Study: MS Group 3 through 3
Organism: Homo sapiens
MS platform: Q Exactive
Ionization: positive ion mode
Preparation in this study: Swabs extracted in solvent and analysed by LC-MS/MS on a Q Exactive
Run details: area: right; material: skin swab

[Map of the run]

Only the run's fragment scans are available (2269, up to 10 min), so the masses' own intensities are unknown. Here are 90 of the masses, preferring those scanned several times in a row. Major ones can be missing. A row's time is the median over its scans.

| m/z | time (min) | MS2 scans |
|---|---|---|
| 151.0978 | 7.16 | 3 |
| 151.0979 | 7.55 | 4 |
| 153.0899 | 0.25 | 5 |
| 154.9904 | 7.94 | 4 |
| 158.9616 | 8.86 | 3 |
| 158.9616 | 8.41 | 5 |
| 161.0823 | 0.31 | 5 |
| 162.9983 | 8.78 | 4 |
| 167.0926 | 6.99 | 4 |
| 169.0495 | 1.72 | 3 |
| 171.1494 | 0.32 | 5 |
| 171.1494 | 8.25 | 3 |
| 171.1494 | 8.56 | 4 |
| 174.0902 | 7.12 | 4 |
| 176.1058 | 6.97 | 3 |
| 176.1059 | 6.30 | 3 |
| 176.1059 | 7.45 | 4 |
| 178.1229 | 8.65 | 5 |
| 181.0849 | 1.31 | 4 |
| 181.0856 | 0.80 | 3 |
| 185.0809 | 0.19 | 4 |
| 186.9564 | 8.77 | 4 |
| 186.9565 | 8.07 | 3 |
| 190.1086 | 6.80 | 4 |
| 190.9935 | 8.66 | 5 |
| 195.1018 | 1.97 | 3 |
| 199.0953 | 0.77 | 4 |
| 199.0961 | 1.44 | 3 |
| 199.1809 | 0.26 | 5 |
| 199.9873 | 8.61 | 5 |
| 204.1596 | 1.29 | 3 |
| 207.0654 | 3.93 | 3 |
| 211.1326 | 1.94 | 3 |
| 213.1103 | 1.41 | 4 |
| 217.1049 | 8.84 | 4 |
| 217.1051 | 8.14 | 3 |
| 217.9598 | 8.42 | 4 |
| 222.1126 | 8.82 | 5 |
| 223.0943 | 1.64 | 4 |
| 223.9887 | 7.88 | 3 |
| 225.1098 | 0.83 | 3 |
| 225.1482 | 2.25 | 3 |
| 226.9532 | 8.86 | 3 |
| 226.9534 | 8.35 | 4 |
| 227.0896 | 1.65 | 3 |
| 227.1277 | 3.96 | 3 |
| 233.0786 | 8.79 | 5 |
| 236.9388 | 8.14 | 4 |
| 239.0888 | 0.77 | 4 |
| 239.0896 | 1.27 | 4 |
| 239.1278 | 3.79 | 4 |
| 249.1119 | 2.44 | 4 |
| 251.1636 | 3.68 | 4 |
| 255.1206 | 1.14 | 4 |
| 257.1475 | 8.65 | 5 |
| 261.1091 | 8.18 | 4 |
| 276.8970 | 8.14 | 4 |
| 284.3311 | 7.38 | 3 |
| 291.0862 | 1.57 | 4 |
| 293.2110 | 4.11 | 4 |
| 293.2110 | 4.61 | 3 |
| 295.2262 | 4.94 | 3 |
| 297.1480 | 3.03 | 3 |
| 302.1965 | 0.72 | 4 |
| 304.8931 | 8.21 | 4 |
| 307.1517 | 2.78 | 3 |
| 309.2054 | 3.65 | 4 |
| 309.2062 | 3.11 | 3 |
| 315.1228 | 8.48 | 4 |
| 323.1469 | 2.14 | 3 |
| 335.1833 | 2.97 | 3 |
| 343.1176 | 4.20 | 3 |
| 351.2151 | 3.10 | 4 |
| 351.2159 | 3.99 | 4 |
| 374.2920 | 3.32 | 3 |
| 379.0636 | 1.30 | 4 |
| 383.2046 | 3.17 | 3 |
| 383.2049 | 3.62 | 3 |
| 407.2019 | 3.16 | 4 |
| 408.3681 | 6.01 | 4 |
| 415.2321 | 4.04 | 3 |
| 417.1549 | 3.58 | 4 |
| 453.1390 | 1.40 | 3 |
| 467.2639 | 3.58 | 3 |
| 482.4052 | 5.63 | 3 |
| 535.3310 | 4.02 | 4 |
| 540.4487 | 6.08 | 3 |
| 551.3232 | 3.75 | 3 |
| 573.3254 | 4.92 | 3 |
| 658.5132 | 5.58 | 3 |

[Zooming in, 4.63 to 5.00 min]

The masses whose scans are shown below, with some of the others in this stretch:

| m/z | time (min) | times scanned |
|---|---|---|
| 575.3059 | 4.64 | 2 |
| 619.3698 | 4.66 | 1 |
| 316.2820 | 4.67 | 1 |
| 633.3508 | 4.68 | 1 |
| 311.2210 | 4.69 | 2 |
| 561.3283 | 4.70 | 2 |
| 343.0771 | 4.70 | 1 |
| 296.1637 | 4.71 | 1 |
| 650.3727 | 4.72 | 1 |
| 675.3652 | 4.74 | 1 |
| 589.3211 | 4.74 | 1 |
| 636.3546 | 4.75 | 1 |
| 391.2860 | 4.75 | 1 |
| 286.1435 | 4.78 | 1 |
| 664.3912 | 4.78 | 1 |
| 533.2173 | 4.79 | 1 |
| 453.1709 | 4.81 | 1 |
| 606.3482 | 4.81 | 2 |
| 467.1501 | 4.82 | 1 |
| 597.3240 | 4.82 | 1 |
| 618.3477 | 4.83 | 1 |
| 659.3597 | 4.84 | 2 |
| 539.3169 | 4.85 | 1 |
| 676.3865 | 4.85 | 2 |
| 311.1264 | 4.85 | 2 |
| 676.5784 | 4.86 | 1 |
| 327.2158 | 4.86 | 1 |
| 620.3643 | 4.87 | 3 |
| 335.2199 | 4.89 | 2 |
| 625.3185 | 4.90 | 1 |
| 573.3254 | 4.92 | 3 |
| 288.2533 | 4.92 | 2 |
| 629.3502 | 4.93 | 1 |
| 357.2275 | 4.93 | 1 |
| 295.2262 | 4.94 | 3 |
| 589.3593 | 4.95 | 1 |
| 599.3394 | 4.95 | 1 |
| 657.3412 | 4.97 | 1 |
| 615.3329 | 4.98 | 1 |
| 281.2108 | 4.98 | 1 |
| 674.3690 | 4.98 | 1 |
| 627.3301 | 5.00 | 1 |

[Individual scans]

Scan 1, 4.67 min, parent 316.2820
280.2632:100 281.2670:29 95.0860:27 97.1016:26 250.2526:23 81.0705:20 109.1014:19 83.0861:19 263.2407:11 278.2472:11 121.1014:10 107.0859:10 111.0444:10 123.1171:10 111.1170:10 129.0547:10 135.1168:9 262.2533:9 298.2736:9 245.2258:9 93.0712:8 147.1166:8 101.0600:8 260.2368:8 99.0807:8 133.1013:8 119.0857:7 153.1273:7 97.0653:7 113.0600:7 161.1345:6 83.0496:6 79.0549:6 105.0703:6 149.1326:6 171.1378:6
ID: Low-mass fragments fit 113.0600 C6H9O2+, 111.1170 C8H15+, 111.0444 C6H7O2+, 109.1014 C8H13+, 107.0859 C8H11+, 105.0703 C8H9+, 101.0600 C5H9O2+, 99.0807 C6H11O+, 97.1016 C7H13+, 97.0653 C6H9O+, 95.0860 C7H11+, 83.0861 C6H11+, 83.0496 C5H7O+, 81.0705 C6H9+, 79.0549 C6H7+. Formula: undetermined. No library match.

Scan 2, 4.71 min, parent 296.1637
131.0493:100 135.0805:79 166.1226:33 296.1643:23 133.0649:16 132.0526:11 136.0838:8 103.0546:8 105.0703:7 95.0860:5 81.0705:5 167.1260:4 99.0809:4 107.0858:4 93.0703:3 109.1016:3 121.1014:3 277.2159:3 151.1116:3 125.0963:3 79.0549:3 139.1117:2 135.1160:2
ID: [M+H]+ of C19H21NO2, probably Herclavine, COc1ccc(CCN(C)C(=O)C=Cc2ccccc2)cc1. Class: Cinnamic acids and derivatives.
Assigned peaks:
- 296.1643 C19H22NO2+ precursor
- 166.1226 C10H16NO+
- 135.0805 C9H11O+
- 133.0649 C9H9O+
- 131.0493 C9H7O+
- 105.0703 C8H9+ from *C=Cc1ccccc1
- 103.0546 C8H7+ from *C=Cc1ccccc1
- 99.0809 C6H11O+
- 95.0860 C7H11+
- 81.0705 C6H9+
Structure candidates for C19H21NO2 [M+H]+, most likely first:
- Herclavine, COc1ccc(CCN(C)C(=O)C=Cc2ccccc2)cc1: 0.75
- other: 0.25

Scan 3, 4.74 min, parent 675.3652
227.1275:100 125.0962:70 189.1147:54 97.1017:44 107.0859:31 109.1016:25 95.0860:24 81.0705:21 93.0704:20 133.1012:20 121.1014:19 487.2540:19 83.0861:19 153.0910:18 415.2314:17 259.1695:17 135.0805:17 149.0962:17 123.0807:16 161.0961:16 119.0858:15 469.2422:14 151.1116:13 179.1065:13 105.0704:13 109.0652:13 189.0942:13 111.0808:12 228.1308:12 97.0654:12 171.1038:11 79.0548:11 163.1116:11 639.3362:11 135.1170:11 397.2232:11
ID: Low-mass fragments fit 149.0962 C10H13O+, 135.1170 C10H15+, 135.0805 C9H11O+, 133.1012 C10H13+, 125.0962 C8H13O+, 121.1014 C9H13+, 119.0858 C9H11+, 111.0808 C7H11O+, 109.1016 C8H13+, 109.0652 C7H9O+, 107.0859 C8H11+, 105.0704 C8H9+, 97.1017 C7H13+, 97.0654 C6H9O+, 95.0860 C7H11+, 93.0704 C7H9+, 83.0861 C6H11+, 81.0705 C6H9+, 79.0548 C6H7+. Formula: undetermined. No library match.

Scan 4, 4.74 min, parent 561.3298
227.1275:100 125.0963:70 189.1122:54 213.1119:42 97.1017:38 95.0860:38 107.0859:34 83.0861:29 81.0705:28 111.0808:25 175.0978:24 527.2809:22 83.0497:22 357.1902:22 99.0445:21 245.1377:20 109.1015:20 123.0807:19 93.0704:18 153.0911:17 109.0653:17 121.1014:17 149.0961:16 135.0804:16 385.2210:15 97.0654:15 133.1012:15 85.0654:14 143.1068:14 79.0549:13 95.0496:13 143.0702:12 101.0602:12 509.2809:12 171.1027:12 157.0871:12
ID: Tentative composition C28H49O11+.
Assigned peaks:
- 385.2210 C20H33O7+
- 357.1902 C18H29O7+
- 245.1377 C12H21O5+
- 227.1275 C12H19O4+
- 213.1119 C11H17O4+
- 189.1122 C9H17O4+
- 171.1027 C9H15O3+
- 157.0871 C8H13O3+
- 153.0911 C9H13O2+
- 149.0961 C10H13O+
- 143.1068 C8H15O2+
- 143.0702 C7H11O3+
- 135.0804 C9H11O+
- 133.1012 C10H13+
- 125.0963 C8H13O+
- 121.1014 C9H13+
- 111.0808 C7H11O+
- 109.1015 C8H13+
- 109.0653 C7H9O+
- 107.0859 C8H11+
- 101.0602 C5H9O2+
- 99.0445 C5H7O2+
- 97.1017 C7H13+
- 97.0654 C6H9O+
- 95.0860 C7H11+
- 95.0496 C6H7O+
- 93.0704 C7H9+
- 85.0654 C5H9O+
- 83.0861 C6H11+
- 83.0497 C5H7O+
- 81.0705 C6H9+
- 79.0549 C6H7+

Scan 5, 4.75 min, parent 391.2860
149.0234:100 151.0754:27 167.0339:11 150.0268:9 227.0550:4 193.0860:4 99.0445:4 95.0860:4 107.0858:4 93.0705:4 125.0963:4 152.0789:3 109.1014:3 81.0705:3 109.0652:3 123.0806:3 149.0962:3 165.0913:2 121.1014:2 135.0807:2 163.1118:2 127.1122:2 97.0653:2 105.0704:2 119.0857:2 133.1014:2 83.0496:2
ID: Tentative composition C24H39O4+. A better scan would help confirm this.
Assigned peaks:
- 193.0860 C11H13O3+
- 167.0339 C8H7O4+
- 151.0754 C9H11O2+
- 149.0234 C8H5O3+
- 99.0445 C5H7O2+

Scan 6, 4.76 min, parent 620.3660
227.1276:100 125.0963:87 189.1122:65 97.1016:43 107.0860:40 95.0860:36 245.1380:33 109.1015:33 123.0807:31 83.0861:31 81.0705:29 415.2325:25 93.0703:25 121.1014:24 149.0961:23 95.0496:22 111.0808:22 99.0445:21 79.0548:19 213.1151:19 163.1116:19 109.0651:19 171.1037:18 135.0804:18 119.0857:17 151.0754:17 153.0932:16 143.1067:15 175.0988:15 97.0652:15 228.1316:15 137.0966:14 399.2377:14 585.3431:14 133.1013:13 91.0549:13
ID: Tentative composition C30H54NO12+.
Assigned peaks:
- 415.2325 C21H35O8+
- 399.2377 C21H35O7+
- 245.1380 C12H21O5+
- 227.1276 C12H19O4+
- 213.1151 C14H15NO+•
- 189.1122 C9H17O4+
- 175.0988 C11H13NO+•
- 171.1037 C12H13N+•
- 163.1116 C11H15O+
- 151.0754 C9H11O2+
- 149.0961 C10H13O+
- 143.1067 C8H15O2+
- 137.0966 C9H13O+
- 135.0804 C9H11O+
- 133.1013 C10H13+
- 125.0963 C8H13O+
- 121.1014 C9H13+
- 119.0857 C9H11+
- 111.0808 C7H11O+
- 109.1015 C8H13+
- 109.0651 C7H9O+
- 107.0860 C8H11+
- 99.0445 C5H7O2+
- 97.1016 C7H13+
- 97.0652 C6H9O+
- 95.0860 C7H11+
- 95.0496 C6H7O+
- 93.0703 C7H9+
- 91.0549 C7H7+
- 83.0861 C6H11+
- 81.0705 C6H9+
- 79.0548 C6H7+

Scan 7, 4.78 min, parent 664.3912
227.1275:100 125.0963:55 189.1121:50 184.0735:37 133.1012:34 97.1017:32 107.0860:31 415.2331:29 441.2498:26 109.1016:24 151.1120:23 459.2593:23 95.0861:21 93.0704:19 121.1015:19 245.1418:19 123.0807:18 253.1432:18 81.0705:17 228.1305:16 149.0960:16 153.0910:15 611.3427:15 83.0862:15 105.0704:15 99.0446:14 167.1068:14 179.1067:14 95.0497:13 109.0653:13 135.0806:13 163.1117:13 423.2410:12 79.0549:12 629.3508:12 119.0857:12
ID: Low-mass fragments fit 151.1120 C10H15O+, 135.0806 C9H11O+, 133.1012 C10H13+, 125.0963 C8H13O+, 121.1015 C9H13+, 119.0857 C9H11+, 109.1016 C8H13+, 109.0653 C7H9O+, 107.0860 C8H11+, 105.0704 C8H9+, 99.0446 C5H7O2+, 97.1017 C7H13+, 95.0861 C7H11+, 95.0497 C6H7O+, 93.0704 C7H9+, 83.0862 C6H11+, 81.0705 C6H9+, 79.0549 C6H7+. Ranked ion formulas (unconfirmed): C32H58NO13+, score 0.50. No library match.

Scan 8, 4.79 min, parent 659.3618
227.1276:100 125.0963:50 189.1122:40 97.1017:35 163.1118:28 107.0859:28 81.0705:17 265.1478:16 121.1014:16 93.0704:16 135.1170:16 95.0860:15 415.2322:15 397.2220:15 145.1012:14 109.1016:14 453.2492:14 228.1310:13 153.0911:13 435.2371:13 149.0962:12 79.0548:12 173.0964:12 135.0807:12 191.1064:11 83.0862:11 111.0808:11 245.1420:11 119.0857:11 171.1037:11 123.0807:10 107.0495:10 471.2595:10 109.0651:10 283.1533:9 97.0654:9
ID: Ranked ion formulas (unconfirmed): C37H55O8S+, score 0.54; C33H55O13+, score 0.11. The first would be C37H54O8S as [M+H]+. If C37H55O8S+: assigned product ions: 453.2492 C24H37O8+, 397.2220 C21H33O7+, 283.1533 C15H23O5+, 265.1478 C12H25O4S+, 227.1276 C12H19O4+, 191.1064 C12H15O2+, 189.1122 C9H17O4+, 173.0964 C12H13O+, 163.1118 C11H15O+, 153.0911 C9H13O2+, 149.0962 C10H13O+, 145.1012 C11H13+, 135.1170 C10H15+, 135.0807 C9H11O+, 125.0963 C8H13O+, 121.1014 C9H13+, 119.0857 C9H11+, 111.0808 C7H11O+, 109.1016 C8H13+, 109.0651 C7H9O+, 107.0859 C8H11+, 107.0495 C7H7O+, 97.1017 C7H13+, 97.0654 C6H9O+, 95.0860 C7H11+, 93.0704 C7H9+, 83.0862 C6H11+, 81.0705 C6H9+, 79.0548 C6H7+. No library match.

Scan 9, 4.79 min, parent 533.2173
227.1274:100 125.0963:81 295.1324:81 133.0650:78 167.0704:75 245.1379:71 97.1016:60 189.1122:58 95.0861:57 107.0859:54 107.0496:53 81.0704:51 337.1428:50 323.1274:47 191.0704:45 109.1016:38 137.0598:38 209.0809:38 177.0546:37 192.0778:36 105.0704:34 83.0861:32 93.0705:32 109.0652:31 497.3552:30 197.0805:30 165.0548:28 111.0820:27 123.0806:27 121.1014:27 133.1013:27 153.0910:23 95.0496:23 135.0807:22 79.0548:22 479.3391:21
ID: Ranked ion formulas (unconfirmed): C31H33O8+, score 0.73. If C31H33O8+: assigned product ions: 337.1428 C21H21O4+, 323.1274 C20H19O4+, 295.1324 C19H19O3+, 245.1379 C12H21O5+, 227.1274 C12H19O4+, 209.0809 C11H13O4+, 197.0805 C10H13O4+, 191.0704 C11H11O3+, 189.1122 C9H17O4+, 177.0546 C10H9O3+, 167.0704 C9H11O3+, 165.0548 C9H9O3+, 153.0910 C9H13O2+, 137.0598 C8H9O2+, 135.0807 C9H11O+, 133.1013 C10H13+, 133.0650 C9H9O+, 125.0963 C8H13O+, 121.1014 C9H13+, 109.1016 C8H13+, 109.0652 C7H9O+, 107.0859 C8H11+, 107.0496 C7H7O+, 105.0704 C8H9+, 97.1016 C7H13+, 95.0861 C7H11+, 95.0496 C6H7O+, 93.0705 C7H9+, 83.0861 C6H11+, 81.0704 C6H9+, 79.0548 C6H7+. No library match.

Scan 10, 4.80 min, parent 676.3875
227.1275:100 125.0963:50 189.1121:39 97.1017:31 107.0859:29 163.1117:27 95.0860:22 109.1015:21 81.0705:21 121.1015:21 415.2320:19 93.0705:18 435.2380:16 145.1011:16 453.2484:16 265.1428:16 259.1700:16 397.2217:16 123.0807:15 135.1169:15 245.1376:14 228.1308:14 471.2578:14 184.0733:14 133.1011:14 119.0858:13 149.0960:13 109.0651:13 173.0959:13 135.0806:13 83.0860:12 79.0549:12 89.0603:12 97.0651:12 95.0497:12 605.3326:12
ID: Low-mass fragments fit 149.0960 C10H13O+, 145.1011 C11H13+, 135.1169 C10H15+, 135.0806 C9H11O+, 133.1011 C10H13+, 125.0963 C8H13O+, 121.1015 C9H13+, 119.0858 C9H11+, 109.1015 C8H13+, 109.0651 C7H9O+, 107.0859 C8H11+, 97.1017 C7H13+, 97.0651 C6H9O+, 95.0860 C7H11+, 95.0497 C6H7O+, 93.0705 C7H9+, 89.0603 C4H9O2+, 83.0860 C6H11+, 81.0705 C6H9+, 79.0549 C6H7+. Ranked ion formulas (unconfirmed): C33H58NO13+, score 0.09. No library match.

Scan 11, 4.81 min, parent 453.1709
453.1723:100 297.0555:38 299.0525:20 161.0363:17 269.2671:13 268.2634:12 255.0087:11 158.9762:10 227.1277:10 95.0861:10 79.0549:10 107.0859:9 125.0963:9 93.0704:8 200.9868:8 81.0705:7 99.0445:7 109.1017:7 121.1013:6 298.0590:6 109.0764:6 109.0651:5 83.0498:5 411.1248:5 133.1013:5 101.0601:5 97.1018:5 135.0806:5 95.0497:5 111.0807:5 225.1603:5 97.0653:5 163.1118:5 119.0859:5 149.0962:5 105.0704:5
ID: Neutral losses: C3H6 to 411.1248. Low-mass fragments fit 163.1118 C11H15O+, 149.0962 C10H13O+, 135.0806 C9H11O+, 133.1013 C10H13+, 125.0963 C8H13O+, 121.1013 C9H13+, 119.0859 C9H11+, 111.0807 C7H11O+, 109.1017 C8H13+, 109.0764 C6H9N2+, 109.0651 C7H9O+, 107.0859 C8H11+, 105.0704 C8H9+, 101.0601 C5H9O2+, 99.0445 C5H7O2+, 97.1018 C7H13+, 97.0653 C6H9O+, 95.0861 C7H11+, 95.0497 C6H7O+, 93.0704 C7H9+, 83.0498 C5H7O+, 81.0705 C6H9+, 79.0549 C6H7+. Formula: undetermined. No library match.

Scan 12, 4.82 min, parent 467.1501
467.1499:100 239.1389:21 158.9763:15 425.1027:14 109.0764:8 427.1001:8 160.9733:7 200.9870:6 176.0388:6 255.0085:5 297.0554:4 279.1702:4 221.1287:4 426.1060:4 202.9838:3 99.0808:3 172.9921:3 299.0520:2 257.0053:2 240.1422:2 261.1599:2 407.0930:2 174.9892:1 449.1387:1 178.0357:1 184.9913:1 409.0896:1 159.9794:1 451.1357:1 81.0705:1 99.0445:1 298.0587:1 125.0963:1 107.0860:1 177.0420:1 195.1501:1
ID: Tentative composition C23H29Cl2N2O4+.
Assigned peaks:
- 467.1499 C23H29Cl2N2O4+ precursor
- 449.1387 C23H27Cl2N2O3+
- 425.1027 C20H23Cl2N2O4+
- 407.0930 C20H21Cl2N2O3+
- 297.0554 C14H15Cl2N2O+
- 279.1702 C15H23N2O3+
- 261.1599 C15H21N2O2+
- 239.1389 C12H19N2O3+
- 221.1287 C12H17N2O2+
- 200.9870 C9H7Cl2O+
- 176.0388 C11H9Cl+•
- 172.9921 C8H7Cl2+
- 158.9763 C7H5Cl2+
- 109.0764 C6H9N2+
- 99.0808 C6H11O+
- 81.0705 C6H9+

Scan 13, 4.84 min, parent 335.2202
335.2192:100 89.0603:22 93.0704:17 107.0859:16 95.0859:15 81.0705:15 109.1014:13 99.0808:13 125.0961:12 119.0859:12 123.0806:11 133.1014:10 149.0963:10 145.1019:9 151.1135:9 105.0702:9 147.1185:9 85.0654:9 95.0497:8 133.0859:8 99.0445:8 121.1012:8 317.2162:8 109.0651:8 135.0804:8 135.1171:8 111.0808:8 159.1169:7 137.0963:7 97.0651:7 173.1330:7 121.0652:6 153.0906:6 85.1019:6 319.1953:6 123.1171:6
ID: Tentative composition C18H32NaO4+.
Assigned peaks:
- 335.2192 C18H32NaO4+ precursor
- 173.1330 C13H17+
- 159.1169 C12H15+
- 153.0906 C9H13O2+
- 149.0963 C10H13O+
- 145.1019 C11H13+
- 137.0963 C9H13O+
- 135.1171 C10H15+
- 135.0804 C9H11O+
- 133.1014 C10H13+
- 125.0961 C8H13O+
- 123.1171 C9H15+
- 121.1012 C9H13+
- 121.0652 C8H9O+
- 119.0859 C9H11+
- 111.0808 C7H11O+
- 109.1014 C8H13+
- 109.0651 C7H9O+
- 107.0859 C8H11+
- 105.0702 C8H9+
- 99.0808 C6H11O+
- 99.0445 C5H7O2+
- 97.0651 C6H9O+
- 95.0859 C7H11+
- 95.0497 C6H7O+
- 93.0704 C7H9+
- 85.1019 C6H13+
- 85.0654 C5H9O+
- 81.0705 C6H9+

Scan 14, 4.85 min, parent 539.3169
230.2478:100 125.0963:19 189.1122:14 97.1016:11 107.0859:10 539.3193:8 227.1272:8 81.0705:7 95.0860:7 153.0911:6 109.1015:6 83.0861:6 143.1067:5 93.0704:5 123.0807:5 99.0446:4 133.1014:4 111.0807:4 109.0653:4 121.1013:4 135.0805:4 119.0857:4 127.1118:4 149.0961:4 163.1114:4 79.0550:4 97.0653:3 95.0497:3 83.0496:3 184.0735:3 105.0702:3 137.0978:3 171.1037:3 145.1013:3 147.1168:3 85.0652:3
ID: Low-mass fragments fit 143.1067 C8H15O2+, 125.0963 C8H13O+, 109.1015 C8H13+, 107.0859 C8H11+, 97.1016 C7H13+, 95.0860 C7H11+, 93.0704 C7H9+, 83.0861 C6H11+, 81.0705 C6H9+. Ranked ion formulas (unconfirmed): C24H47N2O11+, score 0.35. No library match.

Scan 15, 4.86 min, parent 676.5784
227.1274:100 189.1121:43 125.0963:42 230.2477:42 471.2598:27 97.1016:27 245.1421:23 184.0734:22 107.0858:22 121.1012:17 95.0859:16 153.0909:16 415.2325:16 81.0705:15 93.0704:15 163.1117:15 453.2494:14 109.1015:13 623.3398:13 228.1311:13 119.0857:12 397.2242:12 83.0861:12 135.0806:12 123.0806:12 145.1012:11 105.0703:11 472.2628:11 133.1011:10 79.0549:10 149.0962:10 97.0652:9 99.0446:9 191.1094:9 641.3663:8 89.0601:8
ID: Low-mass fragments fit 163.1117 C11H15O+, 149.0962 C10H13O+, 145.1012 C11H13+, 135.0806 C9H11O+, 133.1011 C10H13+, 125.0963 C8H13O+, 121.1012 C9H13+, 119.0857 C9H11+, 109.1015 C8H13+, 107.0858 C8H11+, 105.0703 C8H9+, 99.0446 C5H7O2+, 97.1016 C7H13+, 97.0652 C6H9O+, 95.0859 C7H11+, 93.0704 C7H9+, 89.0601 C4H9O2+, 83.0861 C6H11+, 81.0705 C6H9+, 79.0549 C6H7+. Formula: undetermined. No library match.

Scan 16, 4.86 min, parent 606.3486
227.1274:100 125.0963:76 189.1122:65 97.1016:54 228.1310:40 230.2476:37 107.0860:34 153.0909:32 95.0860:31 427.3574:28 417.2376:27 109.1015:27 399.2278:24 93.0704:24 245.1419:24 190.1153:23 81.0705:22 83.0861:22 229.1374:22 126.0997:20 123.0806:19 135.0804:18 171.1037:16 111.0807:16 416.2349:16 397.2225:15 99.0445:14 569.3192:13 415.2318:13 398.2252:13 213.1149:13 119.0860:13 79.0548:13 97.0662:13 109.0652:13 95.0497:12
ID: Composition C29H52NO12+; not identified further. Class: Glycerolipids. A better scan would help confirm this.
Assigned peaks:
- 569.3192 C29H47NO10+•
- 417.2376 C20H35NO8+•
- 415.2318 C21H35O8+
- 397.2225 C21H33O7+
- 245.1419 C15H19NO2+•
- 230.2476 C14H32NO+
- 227.1274 C12H19O4+
- 213.1149 C14H15NO+•
- 189.1122 C9H17O4+
- 171.1037 C12H13N+•
- 153.0909 C9H13O2+
- 135.0804 C9H11O+
- 125.0963 C8H13O+
- 119.0860 C9H11+
- 111.0807 C7H11O+
- 109.1015 C8H13+
- 109.0652 C7H9O+
- 107.0860 C8H11+
- 99.0445 C5H7O2+
- 97.1016 C7H13+
- 95.0860 C7H11+
- 95.0497 C6H7O+
- 93.0704 C7H9+
- 83.0861 C6H11+
- 81.0705 C6H9+
- 79.0548 C6H7+

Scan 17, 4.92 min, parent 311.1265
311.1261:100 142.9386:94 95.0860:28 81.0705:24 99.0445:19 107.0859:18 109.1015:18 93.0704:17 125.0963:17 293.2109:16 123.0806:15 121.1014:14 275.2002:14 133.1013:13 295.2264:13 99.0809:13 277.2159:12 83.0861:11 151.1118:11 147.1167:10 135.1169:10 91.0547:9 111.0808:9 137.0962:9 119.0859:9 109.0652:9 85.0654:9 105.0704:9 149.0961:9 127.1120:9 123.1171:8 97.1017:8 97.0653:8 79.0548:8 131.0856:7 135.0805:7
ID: Low-mass fragments fit 151.1118 C10H15O+, 149.0961 C10H13O+, 147.1167 C11H15+, 137.0962 C9H13O+, 135.1169 C10H15+, 135.0805 C9H11O+, 133.1013 C10H13+, 131.0856 C10H11+, 127.1120 C8H15O+, 125.0963 C8H13O+, 123.1171 C9H15+, 121.1014 C9H13+, 119.0859 C9H11+, 111.0808 C7H11O+, 109.1015 C8H13+, 109.0652 C7H9O+, 107.0859 C8H11+, 105.0704 C8H9+, 99.0809 C6H11O+, 99.0445 C5H7O2+, 97.1017 C7H13+, 97.0653 C6H9O+, 95.0860 C7H11+, 93.0704 C7H9+, 91.0547 C7H7+, 85.0654 C5H9O+, 83.0861 C6H11+, 81.0705 C6H9+, 79.0548 C6H7+. Formula: undetermined. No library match.

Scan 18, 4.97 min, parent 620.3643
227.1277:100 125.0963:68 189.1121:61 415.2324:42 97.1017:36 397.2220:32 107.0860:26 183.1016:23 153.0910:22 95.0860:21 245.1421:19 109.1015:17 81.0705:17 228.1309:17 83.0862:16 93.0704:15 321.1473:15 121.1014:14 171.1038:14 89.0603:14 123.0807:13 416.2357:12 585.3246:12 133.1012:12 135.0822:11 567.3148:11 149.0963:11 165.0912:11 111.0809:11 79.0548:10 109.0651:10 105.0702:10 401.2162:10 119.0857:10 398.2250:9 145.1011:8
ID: Tentative composition C30H54NO12+.
Assigned peaks:
- 567.3148 C30H47O10+
- 415.2324 C21H35O8+
- 401.2162 C20H33O8+
- 397.2220 C21H33O7+
- 245.1421 C15H19NO2+•
- 227.1277 C12H19O4+
- 189.1121 C9H17O4+
- 183.1016 C10H15O3+
- 171.1038 C12H13N+•
- 165.0912 C10H13O2+
- 153.0910 C9H13O2+
- 149.0963 C10H13O+
- 145.1011 C11H13+
- 133.1012 C10H13+
- 125.0963 C8H13O+
- 121.1014 C9H13+
- 119.0857 C9H11+
- 111.0809 C7H11O+
- 109.1015 C8H13+
- 109.0651 C7H9O+
- 107.0860 C8H11+
- 105.0702 C8H9+
- 97.1017 C7H13+
- 95.0860 C7H11+
- 93.0704 C7H9+
- 89.0603 C4H9O2+
- 83.0862 C6H11+
- 81.0705 C6H9+
- 79.0548 C6H7+

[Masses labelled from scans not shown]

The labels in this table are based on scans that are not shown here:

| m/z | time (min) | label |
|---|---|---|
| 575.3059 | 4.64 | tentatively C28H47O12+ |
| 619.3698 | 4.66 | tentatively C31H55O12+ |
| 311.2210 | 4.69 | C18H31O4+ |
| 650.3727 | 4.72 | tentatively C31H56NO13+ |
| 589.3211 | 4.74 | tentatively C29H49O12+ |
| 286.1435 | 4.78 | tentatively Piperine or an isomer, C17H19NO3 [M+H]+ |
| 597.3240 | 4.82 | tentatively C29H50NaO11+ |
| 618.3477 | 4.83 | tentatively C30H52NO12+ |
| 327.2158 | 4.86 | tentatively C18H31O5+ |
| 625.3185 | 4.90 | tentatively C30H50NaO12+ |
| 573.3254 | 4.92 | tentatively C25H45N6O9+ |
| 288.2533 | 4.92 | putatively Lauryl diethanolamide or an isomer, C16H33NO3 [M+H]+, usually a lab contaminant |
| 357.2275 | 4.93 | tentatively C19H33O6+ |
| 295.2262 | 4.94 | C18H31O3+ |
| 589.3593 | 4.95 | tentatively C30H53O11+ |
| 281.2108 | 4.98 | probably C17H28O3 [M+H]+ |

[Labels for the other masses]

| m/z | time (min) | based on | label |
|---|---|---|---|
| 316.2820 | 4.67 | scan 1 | unlabelled |
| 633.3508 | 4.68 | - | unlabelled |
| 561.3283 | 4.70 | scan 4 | tentatively C28H49O11+ |
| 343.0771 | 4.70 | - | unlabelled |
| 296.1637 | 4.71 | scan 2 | likely Herclavine, C19H21NO2 [M+H]+ |
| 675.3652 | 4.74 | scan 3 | unlabelled |
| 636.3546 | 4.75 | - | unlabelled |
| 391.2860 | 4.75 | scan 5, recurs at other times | tentatively C24H39O4+ (perhaps background, or a peak's tail) |
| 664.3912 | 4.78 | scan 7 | unlabelled |
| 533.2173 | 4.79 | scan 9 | unlabelled |
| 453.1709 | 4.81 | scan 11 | unlabelled |
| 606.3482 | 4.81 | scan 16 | probably C29H52NO12+ |
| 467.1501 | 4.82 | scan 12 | tentatively C23H29Cl2N2O4+ |
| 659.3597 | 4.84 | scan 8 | unlabelled |
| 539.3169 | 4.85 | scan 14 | unlabelled |
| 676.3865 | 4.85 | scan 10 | unlabelled |
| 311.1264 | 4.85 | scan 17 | unlabelled |
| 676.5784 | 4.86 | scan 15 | unlabelled |
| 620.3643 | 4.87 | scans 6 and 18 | tentatively C30H54NO12+ |
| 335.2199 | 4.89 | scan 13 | tentatively C18H32NaO4+ |
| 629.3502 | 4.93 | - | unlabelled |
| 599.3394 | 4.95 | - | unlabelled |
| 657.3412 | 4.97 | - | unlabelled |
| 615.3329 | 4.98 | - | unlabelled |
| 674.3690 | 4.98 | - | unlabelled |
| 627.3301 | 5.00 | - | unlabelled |